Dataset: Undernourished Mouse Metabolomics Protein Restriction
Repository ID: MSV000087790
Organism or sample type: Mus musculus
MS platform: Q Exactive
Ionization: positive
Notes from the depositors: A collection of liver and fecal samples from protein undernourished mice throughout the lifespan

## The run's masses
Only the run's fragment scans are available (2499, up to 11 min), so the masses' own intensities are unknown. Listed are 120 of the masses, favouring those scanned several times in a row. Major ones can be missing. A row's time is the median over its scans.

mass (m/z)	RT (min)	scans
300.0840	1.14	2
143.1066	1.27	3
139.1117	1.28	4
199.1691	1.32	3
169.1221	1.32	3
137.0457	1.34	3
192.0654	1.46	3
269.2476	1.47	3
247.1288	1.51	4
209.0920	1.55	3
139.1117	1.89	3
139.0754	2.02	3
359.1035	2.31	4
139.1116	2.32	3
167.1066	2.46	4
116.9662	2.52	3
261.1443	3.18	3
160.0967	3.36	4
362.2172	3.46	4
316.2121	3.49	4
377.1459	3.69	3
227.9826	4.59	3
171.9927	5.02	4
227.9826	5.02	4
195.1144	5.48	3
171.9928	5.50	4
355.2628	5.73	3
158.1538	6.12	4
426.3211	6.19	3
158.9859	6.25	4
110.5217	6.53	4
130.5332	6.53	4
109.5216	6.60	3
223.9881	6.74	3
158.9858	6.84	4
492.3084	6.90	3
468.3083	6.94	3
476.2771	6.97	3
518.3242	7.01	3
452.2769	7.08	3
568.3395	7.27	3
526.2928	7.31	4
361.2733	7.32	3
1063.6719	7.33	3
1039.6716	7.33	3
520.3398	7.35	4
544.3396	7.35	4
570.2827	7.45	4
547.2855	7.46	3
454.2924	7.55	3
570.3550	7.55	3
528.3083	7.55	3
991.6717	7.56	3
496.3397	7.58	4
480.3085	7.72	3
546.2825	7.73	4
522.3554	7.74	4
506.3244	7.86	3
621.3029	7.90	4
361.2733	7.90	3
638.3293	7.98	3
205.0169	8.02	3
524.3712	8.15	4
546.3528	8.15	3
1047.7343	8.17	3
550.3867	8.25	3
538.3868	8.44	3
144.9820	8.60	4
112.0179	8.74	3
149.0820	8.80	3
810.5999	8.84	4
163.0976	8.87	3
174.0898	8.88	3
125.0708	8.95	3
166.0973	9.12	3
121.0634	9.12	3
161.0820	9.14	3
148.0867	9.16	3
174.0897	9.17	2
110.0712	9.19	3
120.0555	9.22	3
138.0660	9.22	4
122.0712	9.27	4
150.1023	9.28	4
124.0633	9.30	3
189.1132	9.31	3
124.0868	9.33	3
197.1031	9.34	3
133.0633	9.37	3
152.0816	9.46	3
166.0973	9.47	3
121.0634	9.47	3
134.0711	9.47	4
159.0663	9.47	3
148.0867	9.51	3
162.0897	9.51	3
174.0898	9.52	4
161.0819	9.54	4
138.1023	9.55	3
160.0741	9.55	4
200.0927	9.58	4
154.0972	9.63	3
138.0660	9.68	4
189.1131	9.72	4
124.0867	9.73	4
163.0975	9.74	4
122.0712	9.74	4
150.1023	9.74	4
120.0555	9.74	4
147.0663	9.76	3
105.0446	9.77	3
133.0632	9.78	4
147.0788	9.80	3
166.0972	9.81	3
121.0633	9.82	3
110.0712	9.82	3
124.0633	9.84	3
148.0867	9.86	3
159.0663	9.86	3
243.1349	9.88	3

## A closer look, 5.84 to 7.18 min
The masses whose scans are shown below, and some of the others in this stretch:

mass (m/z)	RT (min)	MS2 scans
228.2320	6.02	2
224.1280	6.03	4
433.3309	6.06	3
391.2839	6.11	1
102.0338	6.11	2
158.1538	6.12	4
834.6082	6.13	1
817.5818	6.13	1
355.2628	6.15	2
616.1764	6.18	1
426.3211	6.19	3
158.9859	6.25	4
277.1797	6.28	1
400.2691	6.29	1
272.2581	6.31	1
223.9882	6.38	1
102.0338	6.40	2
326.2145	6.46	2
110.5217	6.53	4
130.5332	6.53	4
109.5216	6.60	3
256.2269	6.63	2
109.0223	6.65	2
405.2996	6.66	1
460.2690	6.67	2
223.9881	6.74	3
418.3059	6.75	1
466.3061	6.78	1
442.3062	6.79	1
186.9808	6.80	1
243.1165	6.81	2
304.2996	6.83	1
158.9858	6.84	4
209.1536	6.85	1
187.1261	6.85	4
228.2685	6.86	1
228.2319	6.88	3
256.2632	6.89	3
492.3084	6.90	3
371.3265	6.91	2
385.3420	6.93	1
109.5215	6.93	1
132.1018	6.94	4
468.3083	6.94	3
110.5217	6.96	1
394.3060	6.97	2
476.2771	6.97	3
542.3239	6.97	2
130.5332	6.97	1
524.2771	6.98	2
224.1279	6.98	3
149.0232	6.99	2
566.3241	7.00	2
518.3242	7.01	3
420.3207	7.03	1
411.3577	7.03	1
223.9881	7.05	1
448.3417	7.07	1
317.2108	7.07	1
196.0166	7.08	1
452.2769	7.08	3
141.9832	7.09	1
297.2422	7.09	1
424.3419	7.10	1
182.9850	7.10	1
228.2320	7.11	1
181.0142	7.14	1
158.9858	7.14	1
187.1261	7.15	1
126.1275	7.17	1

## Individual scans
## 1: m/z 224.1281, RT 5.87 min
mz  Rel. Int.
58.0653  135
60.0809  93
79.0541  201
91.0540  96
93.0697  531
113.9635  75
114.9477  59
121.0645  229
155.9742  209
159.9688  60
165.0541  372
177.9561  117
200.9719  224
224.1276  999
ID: Ion formula C12H18NO3+; adduct and structure open.
Peak formulas, by exact mass: 58.0653 = C3H8N+ | 60.0809 = C3H10N+ | 79.0541 = C6H7+ | 91.0540 = C7H7+ | 93.0697 = C7H9+ | 121.0645 = C8H9O+ | 165.0541 = C9H9O3+ loss of C3H9N | 224.1276 = C12H18NO3+ (precursor)

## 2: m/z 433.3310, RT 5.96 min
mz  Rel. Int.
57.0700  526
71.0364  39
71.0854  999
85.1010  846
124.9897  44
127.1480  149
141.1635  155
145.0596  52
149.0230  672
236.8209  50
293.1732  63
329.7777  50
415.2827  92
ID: Ion formula C27H45O4+; adduct and structure open. Likely class: Benzene and substituted derivatives.
Peak formulas, by exact mass: 57.0700 = C4H9+ | 71.0854 = C5H11+ | 85.1010 = C6H13+ | 127.1480 = C9H19+ | 141.1635 = C10H21+ | 149.0230 = C8H5O3+ | 293.1732 = C17H25O4+

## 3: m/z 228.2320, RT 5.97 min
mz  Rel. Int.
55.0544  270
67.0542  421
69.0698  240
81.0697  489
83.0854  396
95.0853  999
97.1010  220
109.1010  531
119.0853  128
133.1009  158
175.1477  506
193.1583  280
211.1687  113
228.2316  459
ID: Ion formula C14H30NO+; adduct and structure open.
Peak formulas, by exact mass: 55.0544 = C4H7+ | 67.0542 = C5H7+ | 69.0698 = C5H9+ | 81.0697 = C6H9+ | 83.0854 = C6H11+ | 95.0853 = C7H11+ | 97.1010 = C7H13+ | 109.1010 = C8H13+ | 228.2316 = C14H30NO+ (precursor)

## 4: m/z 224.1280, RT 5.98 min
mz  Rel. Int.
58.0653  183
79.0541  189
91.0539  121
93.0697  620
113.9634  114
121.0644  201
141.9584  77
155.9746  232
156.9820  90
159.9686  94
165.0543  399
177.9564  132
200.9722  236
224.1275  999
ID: Ion formula C12H18NO3+; adduct and structure open.
Peak formulas, by exact mass: 58.0653 = C3H8N+ | 79.0541 = C6H7+ | 91.0539 = C7H7+ | 93.0697 = C7H9+ | 121.0644 = C8H9O+ | 165.0543 = C9H9O3+ loss of C3H9N | 224.1275 = C12H18NO3+ (precursor)

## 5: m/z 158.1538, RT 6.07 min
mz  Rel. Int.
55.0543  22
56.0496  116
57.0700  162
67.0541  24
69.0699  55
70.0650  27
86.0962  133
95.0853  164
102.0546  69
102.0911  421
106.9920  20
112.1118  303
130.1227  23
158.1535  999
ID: Likely formula C9H19NO ([M+H]+, ion C9H20NO+).
Peak formulas, by exact mass: 55.0543 = C4H7+ | 56.0496 = C3H6N+ | 57.0700 = C4H9+ | 67.0541 = C5H7+ | 69.0699 = C5H9+ loss of C4H11NO | 70.0650 = C4H8N+ loss of C5H12O | 86.0962 = C5H12N+ loss of C4H8O | 95.0853 = C7H11+ | 102.0911 = C5H12NO+ loss of C4H8 | 112.1118 = C7H14N+ loss of C2H6O | 130.1227 = C7H16NO+ loss of C2H4 | 158.1535 = C9H20NO+ (precursor)

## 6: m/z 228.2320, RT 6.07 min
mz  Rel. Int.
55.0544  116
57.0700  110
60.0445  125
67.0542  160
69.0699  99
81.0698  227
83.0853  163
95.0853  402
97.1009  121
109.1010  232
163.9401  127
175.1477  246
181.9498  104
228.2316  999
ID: Likely formula C14H29NO ([M+H]+, ion C14H30NO+).
Ranked candidates for C14H29NO [M+H]+: 2-aminotetradec-3-en-1-ol, CCCCCCCCCCC=CC(N)CO: 27% | other: 73%
Peak formulas, by exact mass: 55.0544 = C4H7+ | 57.0700 = C4H9+ | 60.0445 = C2H6NO+ | 67.0542 = C5H7+ | 69.0699 = C5H9+ | 81.0698 = C6H9+ | 83.0853 = C6H11+ | 95.0853 = C7H11+ | 97.1009 = C7H13+ | 109.1010 = C8H13+ | 228.2316 = C14H30NO+ (precursor)

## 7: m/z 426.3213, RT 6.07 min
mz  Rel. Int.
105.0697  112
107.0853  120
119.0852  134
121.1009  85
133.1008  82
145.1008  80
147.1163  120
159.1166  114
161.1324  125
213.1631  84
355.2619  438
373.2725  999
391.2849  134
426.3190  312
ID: C24H40O5, [M+NH4]+: cholic acid or an isomer (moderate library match). CC(CCC(=O)O)C1CCC2C3C(O)CC4CC(O)CCC4(C)C3CC(O)C12C. Class: Lipids and lipid-like molecules / Steroids and steroid derivatives.
Peak formulas, by exact mass: 105.0697 = C8H9+ | 107.0853 = C8H11+ | 119.0852 = C9H11+ | 121.1009 = C9H13+ | 133.1008 = C10H13+ | 145.1008 = C11H13+ | 147.1163 = C11H15+ | 159.1166 = C12H15+ | 161.1324 = C12H17+ | 213.1631 = C16H21+ | 355.2619 = C24H35O2+ | 373.2725 = C24H37O3+ loss of 2 H2O + NH3 | 426.3190 = C24H44NO5+ (precursor)

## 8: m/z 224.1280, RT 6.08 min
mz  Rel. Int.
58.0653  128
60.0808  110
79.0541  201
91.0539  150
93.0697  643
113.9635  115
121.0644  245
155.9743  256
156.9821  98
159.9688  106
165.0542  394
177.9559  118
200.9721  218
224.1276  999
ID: Ion formula C12H18NO3+; adduct and structure open.
Peak formulas, by exact mass: 58.0653 = C3H8N+ | 60.0808 = C3H10N+ | 79.0541 = C6H7+ | 91.0539 = C7H7+ | 93.0697 = C7H9+ | 121.0644 = C8H9O+ | 165.0542 = C9H9O3+ loss of C3H9N | 224.1276 = C12H18NO3+ (precursor)

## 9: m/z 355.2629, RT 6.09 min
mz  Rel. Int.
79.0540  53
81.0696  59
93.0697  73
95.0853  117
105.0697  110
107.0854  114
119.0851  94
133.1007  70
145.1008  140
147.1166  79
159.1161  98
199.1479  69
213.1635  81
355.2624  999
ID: Ion formula C24H35O2+; adduct and structure open. Likely class: Steroids and steroid derivatives.
Peak formulas, by exact mass: 79.0540 = C6H7+ | 81.0696 = C6H9+ | 93.0697 = C7H9+ | 95.0853 = C7H11+ | 105.0697 = C8H9+ | 107.0854 = C8H11+ | 119.0851 = C9H11+ | 133.1007 = C10H13+ | 145.1008 = C11H13+ | 147.1166 = C11H15+ | 159.1161 = C12H15+ | 199.1479 = C15H19+ | 213.1635 = C16H21+ | 355.2624 = C24H35O2+ (precursor)

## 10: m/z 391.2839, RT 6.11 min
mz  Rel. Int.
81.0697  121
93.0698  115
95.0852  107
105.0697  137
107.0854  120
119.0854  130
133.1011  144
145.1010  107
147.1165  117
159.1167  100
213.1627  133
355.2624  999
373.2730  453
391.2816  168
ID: Appears at about the same time as scan 7, and the two masses fit one molecule, C24H40O5, as [M+NH4]+ there and [M+H-H2O]+ here. The ion is then C24H39O4+.
Peak formulas, by exact mass: 81.0697 = C6H9+ | 93.0698 = C7H9+ | 95.0852 = C7H11+ | 105.0697 = C8H9+ | 107.0854 = C8H11+ | 119.0854 = C9H11+ | 133.1011 = C10H13+ | 145.1010 = C11H13+ | 147.1165 = C11H15+ | 159.1167 = C12H15+ | 213.1627 = C16H21+ | 355.2624 = C24H35O2+ loss of 2 H2O | 373.2730 = C24H37O3+ loss of H2O | 391.2816 = C24H39O4+ (precursor)

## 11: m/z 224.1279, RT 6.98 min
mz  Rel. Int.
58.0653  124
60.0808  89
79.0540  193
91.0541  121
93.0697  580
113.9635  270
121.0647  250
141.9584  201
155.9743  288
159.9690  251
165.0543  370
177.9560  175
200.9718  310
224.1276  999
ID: Ion formula C12H18NO3+; adduct and structure open.

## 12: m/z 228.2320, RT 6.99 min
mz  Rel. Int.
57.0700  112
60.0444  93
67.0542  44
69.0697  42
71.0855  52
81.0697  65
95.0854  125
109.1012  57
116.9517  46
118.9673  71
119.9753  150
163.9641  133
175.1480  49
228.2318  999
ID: Likely formula C14H29NO ([M+H]+, ion C14H30NO+).

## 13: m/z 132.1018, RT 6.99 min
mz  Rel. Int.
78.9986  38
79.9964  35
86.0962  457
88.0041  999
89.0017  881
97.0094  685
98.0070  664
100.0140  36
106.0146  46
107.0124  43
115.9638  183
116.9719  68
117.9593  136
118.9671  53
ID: Ion formula C6H14NO2+; adduct and structure open. Some main peaks are unassigned, so the spectrum may be mixed.

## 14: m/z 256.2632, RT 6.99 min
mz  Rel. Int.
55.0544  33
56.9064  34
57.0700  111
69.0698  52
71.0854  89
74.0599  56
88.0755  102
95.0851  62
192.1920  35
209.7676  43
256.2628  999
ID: Likely Palmitamide, CCCCCCCCCCCCCCCC(N)=O or a close isomer (C16H33NO, [M+H]+).
Peak formulas, by exact mass: 55.0544 = C4H7+ | 57.0700 = C4H9+ | 69.0698 = C5H9+ | 71.0854 = C5H11+ | 74.0599 = C3H8NO+ | 88.0755 = C4H10NO+ | 95.0851 = C7H11+ | 256.2628 = C16H34NO+ (precursor)

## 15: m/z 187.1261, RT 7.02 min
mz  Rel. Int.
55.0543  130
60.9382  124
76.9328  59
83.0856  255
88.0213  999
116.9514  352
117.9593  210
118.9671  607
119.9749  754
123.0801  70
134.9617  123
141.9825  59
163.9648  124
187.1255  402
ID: Ion formula probably C9H19N2S+. The call may need more than this one scan. Some main peaks are unassigned, so the spectrum may be mixed.

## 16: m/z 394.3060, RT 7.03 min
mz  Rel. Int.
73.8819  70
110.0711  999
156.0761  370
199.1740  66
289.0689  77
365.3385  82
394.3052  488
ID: Likely formula C22H39N3O3 ([M+H]+, ion C22H40N3O3+).
Ranked candidates for C22H39N3O3 [M+H]+: C16:0 N-Acyl Histidine, CCCCCCCCCCCCCCCC(=O)NC(Cc1cnc[nH]1)C(=O)O: 28% | other: 72%
Peak formulas, by exact mass: 110.0711 = C5H8N3+ | 156.0761 = C6H10N3O2+ | 394.3052 = C22H40N3O3+ (precursor)

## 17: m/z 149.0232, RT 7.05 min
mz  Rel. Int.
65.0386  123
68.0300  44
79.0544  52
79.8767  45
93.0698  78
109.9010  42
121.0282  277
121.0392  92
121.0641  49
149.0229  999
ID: Ion formula C8H5O3+; adduct and structure open. Possibly formed in the source.

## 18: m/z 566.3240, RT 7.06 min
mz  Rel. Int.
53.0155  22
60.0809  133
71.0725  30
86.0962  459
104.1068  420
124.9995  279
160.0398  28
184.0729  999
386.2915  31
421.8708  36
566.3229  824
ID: Tentatively the lipid PC 22:5 (C30H50NO8P, [M+H-H2O]+).
Peak formulas, by exact mass: 60.0809 = C3H10N+ | 86.0962 = C5H12N+ | 104.1068 = C5H14NO+ | 124.9995 = C2H6O4P+ | 184.0729 = C5H15NO4P+ | 566.3229 = C30H49NO7P+ (precursor)

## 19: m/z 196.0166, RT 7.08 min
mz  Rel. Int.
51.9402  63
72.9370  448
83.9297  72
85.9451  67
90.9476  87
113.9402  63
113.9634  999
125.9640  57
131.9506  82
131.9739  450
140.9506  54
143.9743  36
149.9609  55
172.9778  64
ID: Likely inorganic or metal-containing ion.

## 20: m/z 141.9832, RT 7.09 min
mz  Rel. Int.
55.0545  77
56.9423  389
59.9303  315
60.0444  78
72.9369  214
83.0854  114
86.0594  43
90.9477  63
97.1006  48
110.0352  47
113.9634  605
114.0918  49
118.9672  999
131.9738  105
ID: Likely inorganic or metal-containing ion.

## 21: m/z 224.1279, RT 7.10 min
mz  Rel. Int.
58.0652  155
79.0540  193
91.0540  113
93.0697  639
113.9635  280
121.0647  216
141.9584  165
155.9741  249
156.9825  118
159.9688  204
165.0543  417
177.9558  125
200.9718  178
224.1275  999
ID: Ion formula probably C12H18NO3+.
Peak formulas, by exact mass: 58.0652 = C3H8N+ | 79.0540 = C6H7+ | 91.0540 = C7H7+ | 93.0697 = C7H9+ | 121.0647 = C8H9O+ | 165.0543 = C9H9O3+ loss of C3H9N | 224.1275 = C12H18NO3+ (precursor)

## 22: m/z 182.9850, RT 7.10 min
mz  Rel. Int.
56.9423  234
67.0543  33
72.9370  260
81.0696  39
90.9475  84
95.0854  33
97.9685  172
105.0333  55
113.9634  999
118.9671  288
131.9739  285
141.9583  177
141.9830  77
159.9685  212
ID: Likely inorganic or metal-containing ion.

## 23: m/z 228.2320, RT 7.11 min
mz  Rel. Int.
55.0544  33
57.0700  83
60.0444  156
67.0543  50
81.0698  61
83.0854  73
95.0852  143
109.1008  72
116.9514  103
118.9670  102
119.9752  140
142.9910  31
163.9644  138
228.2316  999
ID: Likely formula C14H29NO ([M+H]+, ion C14H30NO+).

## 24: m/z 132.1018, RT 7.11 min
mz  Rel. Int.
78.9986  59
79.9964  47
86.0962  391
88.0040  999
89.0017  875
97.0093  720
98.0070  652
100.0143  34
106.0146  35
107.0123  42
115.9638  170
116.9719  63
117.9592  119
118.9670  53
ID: Ion formula C6H14NO2+; adduct and structure open. Some main peaks are unassigned, so the spectrum may be mixed.

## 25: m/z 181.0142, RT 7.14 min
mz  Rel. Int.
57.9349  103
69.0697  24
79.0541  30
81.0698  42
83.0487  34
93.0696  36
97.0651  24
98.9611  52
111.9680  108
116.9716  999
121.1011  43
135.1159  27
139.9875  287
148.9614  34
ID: Likely inorganic or metal-containing ion.

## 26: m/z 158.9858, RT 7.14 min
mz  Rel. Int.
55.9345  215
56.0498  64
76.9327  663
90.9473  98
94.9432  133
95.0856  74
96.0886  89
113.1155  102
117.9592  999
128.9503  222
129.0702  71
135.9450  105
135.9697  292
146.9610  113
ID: Likely inorganic or metal-containing ion.

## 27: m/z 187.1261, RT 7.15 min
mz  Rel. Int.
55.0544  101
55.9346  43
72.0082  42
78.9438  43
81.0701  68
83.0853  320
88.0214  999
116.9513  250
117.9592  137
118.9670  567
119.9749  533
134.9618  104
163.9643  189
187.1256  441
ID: [M+H]+ of C9H18N2S, probably 3-cyclohexyl-1,1-dimethylthiourea, CN(C)C(=S)NC1CCCCC1.

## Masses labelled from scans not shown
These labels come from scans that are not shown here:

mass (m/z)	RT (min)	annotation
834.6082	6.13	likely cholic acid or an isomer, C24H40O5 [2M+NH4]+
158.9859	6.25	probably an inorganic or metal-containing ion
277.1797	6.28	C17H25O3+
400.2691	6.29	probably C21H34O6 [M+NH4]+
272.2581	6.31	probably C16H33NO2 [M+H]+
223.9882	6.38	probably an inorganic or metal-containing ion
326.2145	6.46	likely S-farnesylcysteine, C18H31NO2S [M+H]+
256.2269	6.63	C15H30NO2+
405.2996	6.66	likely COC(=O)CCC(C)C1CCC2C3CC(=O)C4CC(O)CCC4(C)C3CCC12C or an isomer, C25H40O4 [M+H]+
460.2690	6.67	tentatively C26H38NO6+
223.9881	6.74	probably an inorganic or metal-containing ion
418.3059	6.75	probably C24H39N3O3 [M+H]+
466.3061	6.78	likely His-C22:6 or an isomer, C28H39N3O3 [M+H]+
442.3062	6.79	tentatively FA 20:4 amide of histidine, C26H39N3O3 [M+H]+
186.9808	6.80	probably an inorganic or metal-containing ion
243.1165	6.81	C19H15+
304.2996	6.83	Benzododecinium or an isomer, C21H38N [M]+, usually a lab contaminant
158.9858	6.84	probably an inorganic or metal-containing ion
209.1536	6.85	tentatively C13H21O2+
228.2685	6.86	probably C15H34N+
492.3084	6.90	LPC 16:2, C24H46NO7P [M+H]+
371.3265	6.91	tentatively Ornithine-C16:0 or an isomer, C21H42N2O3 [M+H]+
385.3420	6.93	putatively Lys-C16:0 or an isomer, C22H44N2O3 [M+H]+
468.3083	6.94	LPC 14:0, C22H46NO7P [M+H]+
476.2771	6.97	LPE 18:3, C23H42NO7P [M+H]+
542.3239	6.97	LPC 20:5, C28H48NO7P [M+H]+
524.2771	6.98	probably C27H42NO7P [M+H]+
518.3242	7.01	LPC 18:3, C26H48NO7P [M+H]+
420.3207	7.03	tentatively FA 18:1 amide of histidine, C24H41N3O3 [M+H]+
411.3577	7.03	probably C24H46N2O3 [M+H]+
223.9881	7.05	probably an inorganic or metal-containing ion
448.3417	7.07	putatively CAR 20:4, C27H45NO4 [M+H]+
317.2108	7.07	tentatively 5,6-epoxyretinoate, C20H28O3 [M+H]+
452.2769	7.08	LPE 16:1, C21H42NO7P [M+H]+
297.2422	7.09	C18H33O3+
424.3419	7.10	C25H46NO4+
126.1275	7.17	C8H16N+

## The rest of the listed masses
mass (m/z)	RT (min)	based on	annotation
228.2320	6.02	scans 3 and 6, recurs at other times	probably C14H29NO [M+H]+ (perhaps background, or a peak's tail)
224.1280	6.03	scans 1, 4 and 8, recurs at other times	C12H18NO3+ (perhaps background, or a peak's tail)
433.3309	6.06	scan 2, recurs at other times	C27H45O4+ (perhaps background, or a peak's tail)
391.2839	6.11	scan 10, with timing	probably [M+H-H2O]+ of the molecule that gives 834.6082 (likely cholic acid or an isomer)
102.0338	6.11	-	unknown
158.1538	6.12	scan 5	probably C9H19NO [M+H]+
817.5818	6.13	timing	probably [2M+H]+ of the molecule that gives 834.6082 (likely cholic acid or an isomer)
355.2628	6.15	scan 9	C24H35O2+
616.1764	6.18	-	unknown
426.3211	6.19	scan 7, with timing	probably [M+NH4]+ of the molecule that gives 834.6082 (likely cholic acid or an isomer)
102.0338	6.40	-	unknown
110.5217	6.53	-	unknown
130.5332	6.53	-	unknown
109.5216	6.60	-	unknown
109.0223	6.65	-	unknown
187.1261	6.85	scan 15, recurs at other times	tentatively C9H19N2S+ (the spectrum may be mixed) (perhaps background, or a peak's tail)
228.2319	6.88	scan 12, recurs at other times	probably C14H29NO [M+H]+ (perhaps background, or a peak's tail)
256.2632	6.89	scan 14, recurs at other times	likely Palmitamide or an isomer, C16H33NO [M+H]+, usually a lab contaminant (perhaps background, or a peak's tail)
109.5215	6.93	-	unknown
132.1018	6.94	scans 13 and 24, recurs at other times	probably C6H14NO2+ (the spectrum may be mixed) (perhaps background, or a peak's tail)
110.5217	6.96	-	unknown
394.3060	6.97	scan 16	probably C22H39N3O3 [M+H]+
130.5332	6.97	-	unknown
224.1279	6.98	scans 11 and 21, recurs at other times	probably C12H18NO3+ (perhaps background, or a peak's tail)
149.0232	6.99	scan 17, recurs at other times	probably C8H5O3+ (perhaps background, or a peak's tail)
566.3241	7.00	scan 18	tentatively PC 22:5, C30H50NO8P [M+H-H2O]+
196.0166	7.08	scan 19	probably an inorganic or metal-containing ion
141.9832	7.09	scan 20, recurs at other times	probably an inorganic or metal-containing ion (perhaps background, or a peak's tail)
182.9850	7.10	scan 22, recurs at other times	probably an inorganic or metal-containing ion (perhaps background, or a peak's tail)
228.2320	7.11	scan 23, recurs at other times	probably C14H29NO [M+H]+ (perhaps background, or a peak's tail)
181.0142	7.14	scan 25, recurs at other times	probably an inorganic or metal-containing ion (perhaps background, or a peak's tail)
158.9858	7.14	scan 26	probably an inorganic or metal-containing ion
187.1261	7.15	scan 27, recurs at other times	likely 3-cyclohexyl-1,1-dimethylthiourea, C9H18N2S [M+H]+ (perhaps background, or a peak's tail)

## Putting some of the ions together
- At 6.13 min, 4 masses probably come from one molecule, likely cholic acid or an isomer (C24H40O5): 834.6082 [2M+NH4]+, 426.3211 [M+NH4]+, 391.2839 [M+H-H2O]+ and 817.5818 [2M+H]+.